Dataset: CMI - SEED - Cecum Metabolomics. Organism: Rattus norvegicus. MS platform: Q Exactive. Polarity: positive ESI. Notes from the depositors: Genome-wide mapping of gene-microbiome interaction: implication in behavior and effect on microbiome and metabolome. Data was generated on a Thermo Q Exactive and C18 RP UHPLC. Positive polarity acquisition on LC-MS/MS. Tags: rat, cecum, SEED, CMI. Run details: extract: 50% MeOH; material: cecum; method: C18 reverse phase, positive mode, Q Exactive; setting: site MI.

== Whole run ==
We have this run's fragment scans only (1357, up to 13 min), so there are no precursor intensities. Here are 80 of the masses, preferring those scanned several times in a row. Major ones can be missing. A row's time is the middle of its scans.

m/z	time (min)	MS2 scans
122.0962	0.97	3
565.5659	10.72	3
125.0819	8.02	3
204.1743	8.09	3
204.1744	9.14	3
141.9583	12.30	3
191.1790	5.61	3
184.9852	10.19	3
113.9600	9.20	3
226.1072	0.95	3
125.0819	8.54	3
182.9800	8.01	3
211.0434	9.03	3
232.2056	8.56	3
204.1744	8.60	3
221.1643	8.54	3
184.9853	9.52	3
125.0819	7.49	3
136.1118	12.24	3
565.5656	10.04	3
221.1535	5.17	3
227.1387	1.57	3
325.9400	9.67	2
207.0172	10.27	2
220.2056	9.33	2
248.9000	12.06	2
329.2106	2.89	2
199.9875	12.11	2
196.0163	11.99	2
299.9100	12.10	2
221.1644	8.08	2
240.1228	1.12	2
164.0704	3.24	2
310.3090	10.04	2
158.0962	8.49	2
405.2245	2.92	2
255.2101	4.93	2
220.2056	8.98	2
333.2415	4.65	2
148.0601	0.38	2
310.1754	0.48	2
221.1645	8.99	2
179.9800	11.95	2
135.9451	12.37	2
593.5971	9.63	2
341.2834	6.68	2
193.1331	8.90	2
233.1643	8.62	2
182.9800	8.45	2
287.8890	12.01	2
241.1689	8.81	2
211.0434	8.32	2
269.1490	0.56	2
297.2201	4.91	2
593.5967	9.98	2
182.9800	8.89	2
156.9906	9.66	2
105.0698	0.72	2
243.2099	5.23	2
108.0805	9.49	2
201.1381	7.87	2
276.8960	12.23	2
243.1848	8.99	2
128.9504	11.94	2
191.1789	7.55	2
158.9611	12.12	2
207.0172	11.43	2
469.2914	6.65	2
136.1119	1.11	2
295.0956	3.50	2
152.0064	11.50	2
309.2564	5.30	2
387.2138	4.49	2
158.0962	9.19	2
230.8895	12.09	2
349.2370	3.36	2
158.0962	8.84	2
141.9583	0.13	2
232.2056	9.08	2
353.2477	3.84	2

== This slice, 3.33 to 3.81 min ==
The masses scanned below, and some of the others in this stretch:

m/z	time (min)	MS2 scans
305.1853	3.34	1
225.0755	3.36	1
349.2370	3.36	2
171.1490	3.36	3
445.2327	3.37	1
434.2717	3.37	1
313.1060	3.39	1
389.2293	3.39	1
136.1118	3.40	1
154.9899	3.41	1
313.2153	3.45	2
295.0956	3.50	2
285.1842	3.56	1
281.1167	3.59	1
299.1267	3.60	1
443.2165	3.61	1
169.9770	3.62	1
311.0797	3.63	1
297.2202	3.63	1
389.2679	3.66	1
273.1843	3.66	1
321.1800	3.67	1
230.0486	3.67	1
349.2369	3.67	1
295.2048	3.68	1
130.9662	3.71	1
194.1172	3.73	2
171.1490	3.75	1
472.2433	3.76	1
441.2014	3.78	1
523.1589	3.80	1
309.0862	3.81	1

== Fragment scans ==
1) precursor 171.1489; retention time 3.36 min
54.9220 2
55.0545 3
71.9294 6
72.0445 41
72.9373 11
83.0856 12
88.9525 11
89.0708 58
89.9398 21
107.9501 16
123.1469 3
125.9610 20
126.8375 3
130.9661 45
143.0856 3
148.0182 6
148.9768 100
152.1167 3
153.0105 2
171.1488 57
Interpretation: Tentative composition C9H19N2O+. Some main peaks are unassigned, so the spectrum may be mixed.

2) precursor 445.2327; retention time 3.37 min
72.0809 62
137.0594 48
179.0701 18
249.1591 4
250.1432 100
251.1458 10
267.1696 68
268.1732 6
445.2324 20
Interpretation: Tentatively JBIR-94, COc1cc(CCC(=O)NCCCCNC(=O)CCc2ccc(O)c(OC)c2)ccc1O (C24H32N2O6, [M+H]+). Class: Phenols.
Ranked candidates for C24H32N2O6 [M+H]+:
JBIR-94, COc1cc(CCC(=O)NCCCCNC(=O)CCc2ccc(O)c(OC)c2)ccc1O 70%
none of these 30%
Assigned peaks:
445.2324 C24H33N2O6+ precursor
267.1696 C14H23N2O3+
250.1432 C14H20NO3+
249.1591 C14H21N2O2+
179.0701 C10H11O3+
137.0594 C8H9O2+
72.0809 C4H10N+

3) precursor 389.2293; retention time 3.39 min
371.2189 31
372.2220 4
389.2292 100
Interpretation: Tentatively Arbaprostil, CCCCCC(C)(O)C=CC1C(O)CC(=O)C1CC=CCCCC(=O)O (C21H34O5, [M+Na]+). Class: Fatty Acyls.
Ranked candidates for C21H34O5 [M+Na]+:
Arbaprostil, CCCCCC(C)(O)C=CC1C(O)CC(=O)C1CC=CCCCC(=O)O 65%
Prostaglandin E2 methyl ester, CCCCCC(O)C=CC1C(O)CC(=O)C1CC=CCCCC(=O)OC 4%
CCCCCC(O)C=CC1C(CCCCCCC(=O)O)=C(C=O)CC1O 3%
none of these 28%
Assigned peaks:
389.2292 C21H34NaO5+ precursor
371.2189 C21H32NaO4+ (loss of H2O)

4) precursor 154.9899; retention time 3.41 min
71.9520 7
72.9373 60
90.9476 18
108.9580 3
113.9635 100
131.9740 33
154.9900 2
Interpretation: Reads as inorganic or metal-containing ion.

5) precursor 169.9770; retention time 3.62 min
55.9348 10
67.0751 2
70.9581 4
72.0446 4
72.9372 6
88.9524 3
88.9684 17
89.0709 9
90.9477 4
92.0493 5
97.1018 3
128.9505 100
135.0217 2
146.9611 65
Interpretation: Reads as inorganic or metal-containing ion.

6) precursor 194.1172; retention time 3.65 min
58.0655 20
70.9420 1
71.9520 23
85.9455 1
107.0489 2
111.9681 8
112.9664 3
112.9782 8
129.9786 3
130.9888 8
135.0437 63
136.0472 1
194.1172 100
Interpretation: C11H16NO2+; most likely C11H16NO2 as [M]+. No structure assigned.
Ranked candidates for C11H16NO2 [M]+:
(4-carboxyphenyl)methyl-trimethylazanium, C[N+](C)(C)Cc1ccc(C(=O)O)cc1 48%
(3-carboxyphenyl)methyl-trimethylazanium, C[N+](C)(C)Cc1cccc(C(=O)O)c1 3%
none of these 49%
Assigned peaks:
194.1172 C11H16NO2+ precursor
135.0437 C8H7O2+ (loss of C3H9N)
58.0655 C3H8N+

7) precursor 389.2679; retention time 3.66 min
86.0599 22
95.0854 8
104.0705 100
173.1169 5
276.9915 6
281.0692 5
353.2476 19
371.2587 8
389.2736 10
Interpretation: The ion is C24H37O4+. A better scan would help confirm this.

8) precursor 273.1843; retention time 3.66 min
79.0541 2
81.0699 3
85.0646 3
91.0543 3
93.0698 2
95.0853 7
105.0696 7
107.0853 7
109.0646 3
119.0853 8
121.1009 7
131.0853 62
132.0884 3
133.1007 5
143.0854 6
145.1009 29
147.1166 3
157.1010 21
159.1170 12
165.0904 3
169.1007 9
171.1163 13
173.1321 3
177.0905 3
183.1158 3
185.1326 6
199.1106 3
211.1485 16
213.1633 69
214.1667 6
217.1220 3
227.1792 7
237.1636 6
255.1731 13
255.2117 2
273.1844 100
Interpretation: The ion is C18H25O2+.
Assigned peaks:
273.1844 C18H25O2+ precursor
255.1731 C18H23O+ (loss of H2O)
237.1636 C18H21+ (loss of 2 H2O)
227.1792 C17H23+ (loss of CH2O2)
217.1220 C14H17O2+ (loss of C4H8)
213.1633 C16H21+ (loss of C2H4O2)
211.1485 C16H19+ (loss of C2H6O2)
185.1326 C14H17+ (loss of C4H8O2)
177.0905 C11H13O2+ (loss of C7H12)
173.1321 C13H17+
171.1163 C13H15+
169.1007 C13H13+
159.1170 C12H15+
157.1010 C12H13+
145.1009 C11H13+
143.0854 C11H11+
133.1007 C10H13+
131.0853 C10H11+
121.1009 C9H13+
119.0853 C9H11+
107.0853 C8H11+
105.0696 C8H9+
95.0853 C7H11+
85.0646 C5H9O+
81.0699 C6H9+

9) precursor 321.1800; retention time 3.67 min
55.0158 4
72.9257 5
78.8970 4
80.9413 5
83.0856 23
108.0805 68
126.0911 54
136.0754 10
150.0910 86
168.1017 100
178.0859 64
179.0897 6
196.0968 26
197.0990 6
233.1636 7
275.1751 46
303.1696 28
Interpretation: C17H25N2O4+; most likely C17H24N2O4 as [M+H]+. No structure assigned.
Assigned peaks:
303.1696 C17H23N2O3+ (loss of H2O)
275.1751 C16H23N2O2+ (loss of CH2O2)
233.1636 C14H21N2O+ (loss of C3H4O3)
196.0968 C10H14NO3+
178.0859 C10H12NO2+
168.1017 C9H14NO2+
150.0910 C9H12NO+
136.0754 C8H10NO+
126.0911 C7H12NO+
108.0805 C7H10N+
83.0856 C6H11+

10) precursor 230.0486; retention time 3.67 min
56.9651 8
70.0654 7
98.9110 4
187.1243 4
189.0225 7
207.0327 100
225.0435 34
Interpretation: Reads as siloxane background ion.

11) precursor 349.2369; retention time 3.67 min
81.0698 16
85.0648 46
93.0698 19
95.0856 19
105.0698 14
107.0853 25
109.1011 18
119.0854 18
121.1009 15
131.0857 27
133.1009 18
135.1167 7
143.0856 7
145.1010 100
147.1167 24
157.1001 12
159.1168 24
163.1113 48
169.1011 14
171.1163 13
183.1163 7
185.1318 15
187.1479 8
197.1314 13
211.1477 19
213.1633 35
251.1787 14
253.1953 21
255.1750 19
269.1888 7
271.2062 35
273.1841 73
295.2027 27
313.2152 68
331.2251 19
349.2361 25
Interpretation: C21H33O4+; most likely C21H32O4 as [M+H]+. No structure assigned.
Ranked candidates for C21H32O4 [M+H]+:
CC(=O)C1CCC2(O)C1(C)CCC1C34CCC(O)CC3CCC12OC4 6%
CC(=O)C1(O)CCC2C3CCC4CC(O)CCC4(C)C3C(=O)CC21C 5%
Alfadolone, CC12CC(=O)C3C(CCC4CC(O)CCC43C)C1CCC2C(=O)CO 4%
CC(=O)C1CCC2C3CCC4CC(O)C(O)CC4(C)C3C(=O)CC12C 3%
none of these 82%
Assigned peaks:
349.2361 C21H33O4+ precursor
331.2251 C21H31O3+ (loss of H2O)
313.2152 C21H29O2+ (loss of 2 H2O)
273.1841 C18H25O2+ (loss of C3H8O2)
269.1888 C19H25O+
253.1953 C19H25+
251.1787 C19H23+
213.1633 C16H21+
187.1479 C14H19+
185.1318 C14H17+
183.1163 C14H15+
171.1163 C13H15+
169.1011 C13H13+
163.1113 C11H15O+
159.1168 C12H15+
157.1001 C12H13+
147.1167 C11H15+
145.1010 C11H13+
143.0856 C11H11+
135.1167 C10H15+
133.1009 C10H13+
131.0857 C10H11+
121.1009 C9H13+
119.0854 C9H11+
109.1011 C8H13+
107.0853 C8H11+
105.0698 C8H9+
95.0856 C7H11+
93.0698 C7H9+
85.0648 C5H9O+
81.0698 C6H9+

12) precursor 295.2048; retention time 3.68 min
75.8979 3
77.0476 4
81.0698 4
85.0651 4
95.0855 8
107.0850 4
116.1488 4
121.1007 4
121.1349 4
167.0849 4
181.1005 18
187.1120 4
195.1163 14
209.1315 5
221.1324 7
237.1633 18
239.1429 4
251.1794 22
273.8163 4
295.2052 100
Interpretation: The ion is C21H27O+.
Assigned peaks:
295.2052 C21H27O+ precursor
251.1794 C19H23+ (loss of C2H4O)
239.1429 C17H19O+ (loss of C4H8)
237.1633 C18H21+ (loss of C3H6O)
221.1324 C17H17+ (loss of C4H10O)
209.1315 C16H17+ (loss of C5H10O)
195.1163 C15H15+
187.1120 C13H15O+
181.1005 C14H13+
167.0849 C13H11+
121.1007 C9H13+
107.0850 C8H11+
95.0855 C7H11+
85.0651 C5H9O+
81.0698 C6H9+

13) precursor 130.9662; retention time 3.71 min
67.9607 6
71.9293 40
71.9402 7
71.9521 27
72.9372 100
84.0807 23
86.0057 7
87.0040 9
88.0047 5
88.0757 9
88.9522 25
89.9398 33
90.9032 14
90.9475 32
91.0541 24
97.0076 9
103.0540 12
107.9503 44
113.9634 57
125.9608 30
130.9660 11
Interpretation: Reads as inorganic or metal-containing ion.

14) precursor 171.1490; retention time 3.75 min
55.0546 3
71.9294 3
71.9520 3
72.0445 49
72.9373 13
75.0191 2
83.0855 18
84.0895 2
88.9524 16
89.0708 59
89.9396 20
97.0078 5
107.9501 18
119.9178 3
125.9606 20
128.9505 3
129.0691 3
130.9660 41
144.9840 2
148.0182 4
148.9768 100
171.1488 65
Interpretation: Tentative composition C9H19N2O+. Some main peaks are unassigned, so the spectrum may be mixed.

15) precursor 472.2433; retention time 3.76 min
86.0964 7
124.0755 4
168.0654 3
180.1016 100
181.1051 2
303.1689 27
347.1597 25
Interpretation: Candidate ion formulas, none certain: C25H34N3O6+ 0.57. The first would be C25H33N3O6 as [M+H]+. If C25H34N3O6+: fragment formulas: 347.1597 C18H23N2O5+, 303.1689 C17H23N2O3+, 180.1016 C10H14NO2+, 86.0964 C5H12N+.

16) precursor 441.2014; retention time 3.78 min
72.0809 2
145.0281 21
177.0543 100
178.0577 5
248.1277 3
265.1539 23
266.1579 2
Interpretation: C24H28N2O6, seen as [M+H]+. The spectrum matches Diferuloyl putrescine, COc1cc(C=CC(=O)NCCCCNC(=O)C=Cc2ccc(O)c(OC)c2)ccc1O (MSI level 2). Compound class: Benzenoids > Phenols.
Assigned peaks:
265.1539 C14H21N2O3+
248.1277 C14H18NO3+
177.0543 C10H9O3+ feruloyl acylium
145.0281 C9H5O2+

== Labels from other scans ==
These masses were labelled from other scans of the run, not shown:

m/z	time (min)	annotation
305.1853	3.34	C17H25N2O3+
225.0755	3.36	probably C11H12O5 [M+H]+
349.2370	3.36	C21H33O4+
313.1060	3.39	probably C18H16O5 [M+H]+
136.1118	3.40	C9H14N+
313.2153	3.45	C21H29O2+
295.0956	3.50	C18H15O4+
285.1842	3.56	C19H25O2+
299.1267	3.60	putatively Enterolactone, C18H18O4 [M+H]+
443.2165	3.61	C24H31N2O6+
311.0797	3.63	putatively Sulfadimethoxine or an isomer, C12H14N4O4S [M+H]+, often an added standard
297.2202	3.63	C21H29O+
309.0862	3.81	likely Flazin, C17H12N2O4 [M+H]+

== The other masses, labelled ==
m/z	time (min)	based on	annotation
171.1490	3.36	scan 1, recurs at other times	tentatively C9H19N2O+ (the spectrum may be mixed) (perhaps background, or a peak's tail)
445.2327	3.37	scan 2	tentatively JBIR-94, C24H32N2O6 [M+H]+
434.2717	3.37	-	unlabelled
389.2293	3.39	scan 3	tentatively Arbaprostil, C21H34O5 [M+Na]+
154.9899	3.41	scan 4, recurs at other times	probably an inorganic or metal-containing ion (perhaps background, or a peak's tail)
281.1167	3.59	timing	probably [M+H-H2O]+ of the molecule that gives 299.1267 (putatively Enterolactone)
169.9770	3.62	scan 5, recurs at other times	probably an inorganic or metal-containing ion (perhaps background, or a peak's tail)
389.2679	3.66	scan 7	probably C24H37O4+
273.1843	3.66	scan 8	C18H25O2+
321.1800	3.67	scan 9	probably C17H24N2O4 [M+H]+
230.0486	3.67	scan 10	probably a siloxane background ion
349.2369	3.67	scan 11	probably C21H32O4 [M+H]+
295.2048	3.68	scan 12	C21H27O+
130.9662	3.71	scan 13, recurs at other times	probably an inorganic or metal-containing ion (perhaps background, or a peak's tail)
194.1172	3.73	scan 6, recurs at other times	probably C11H16NO2 [M]+ (perhaps background, or a peak's tail)
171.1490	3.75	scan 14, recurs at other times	tentatively C9H19N2O+ (the spectrum may be mixed) (perhaps background, or a peak's tail)
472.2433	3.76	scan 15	unlabelled
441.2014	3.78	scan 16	putatively Diferuloyl putrescine, C24H28N2O6 [M+H]+
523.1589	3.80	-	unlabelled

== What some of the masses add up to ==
- At 3.60 min, 2 masses probably come from one molecule, putatively Enterolactone (C18H18O4): 299.1267 [M+H]+ and 281.1167 [M+H-H2O]+.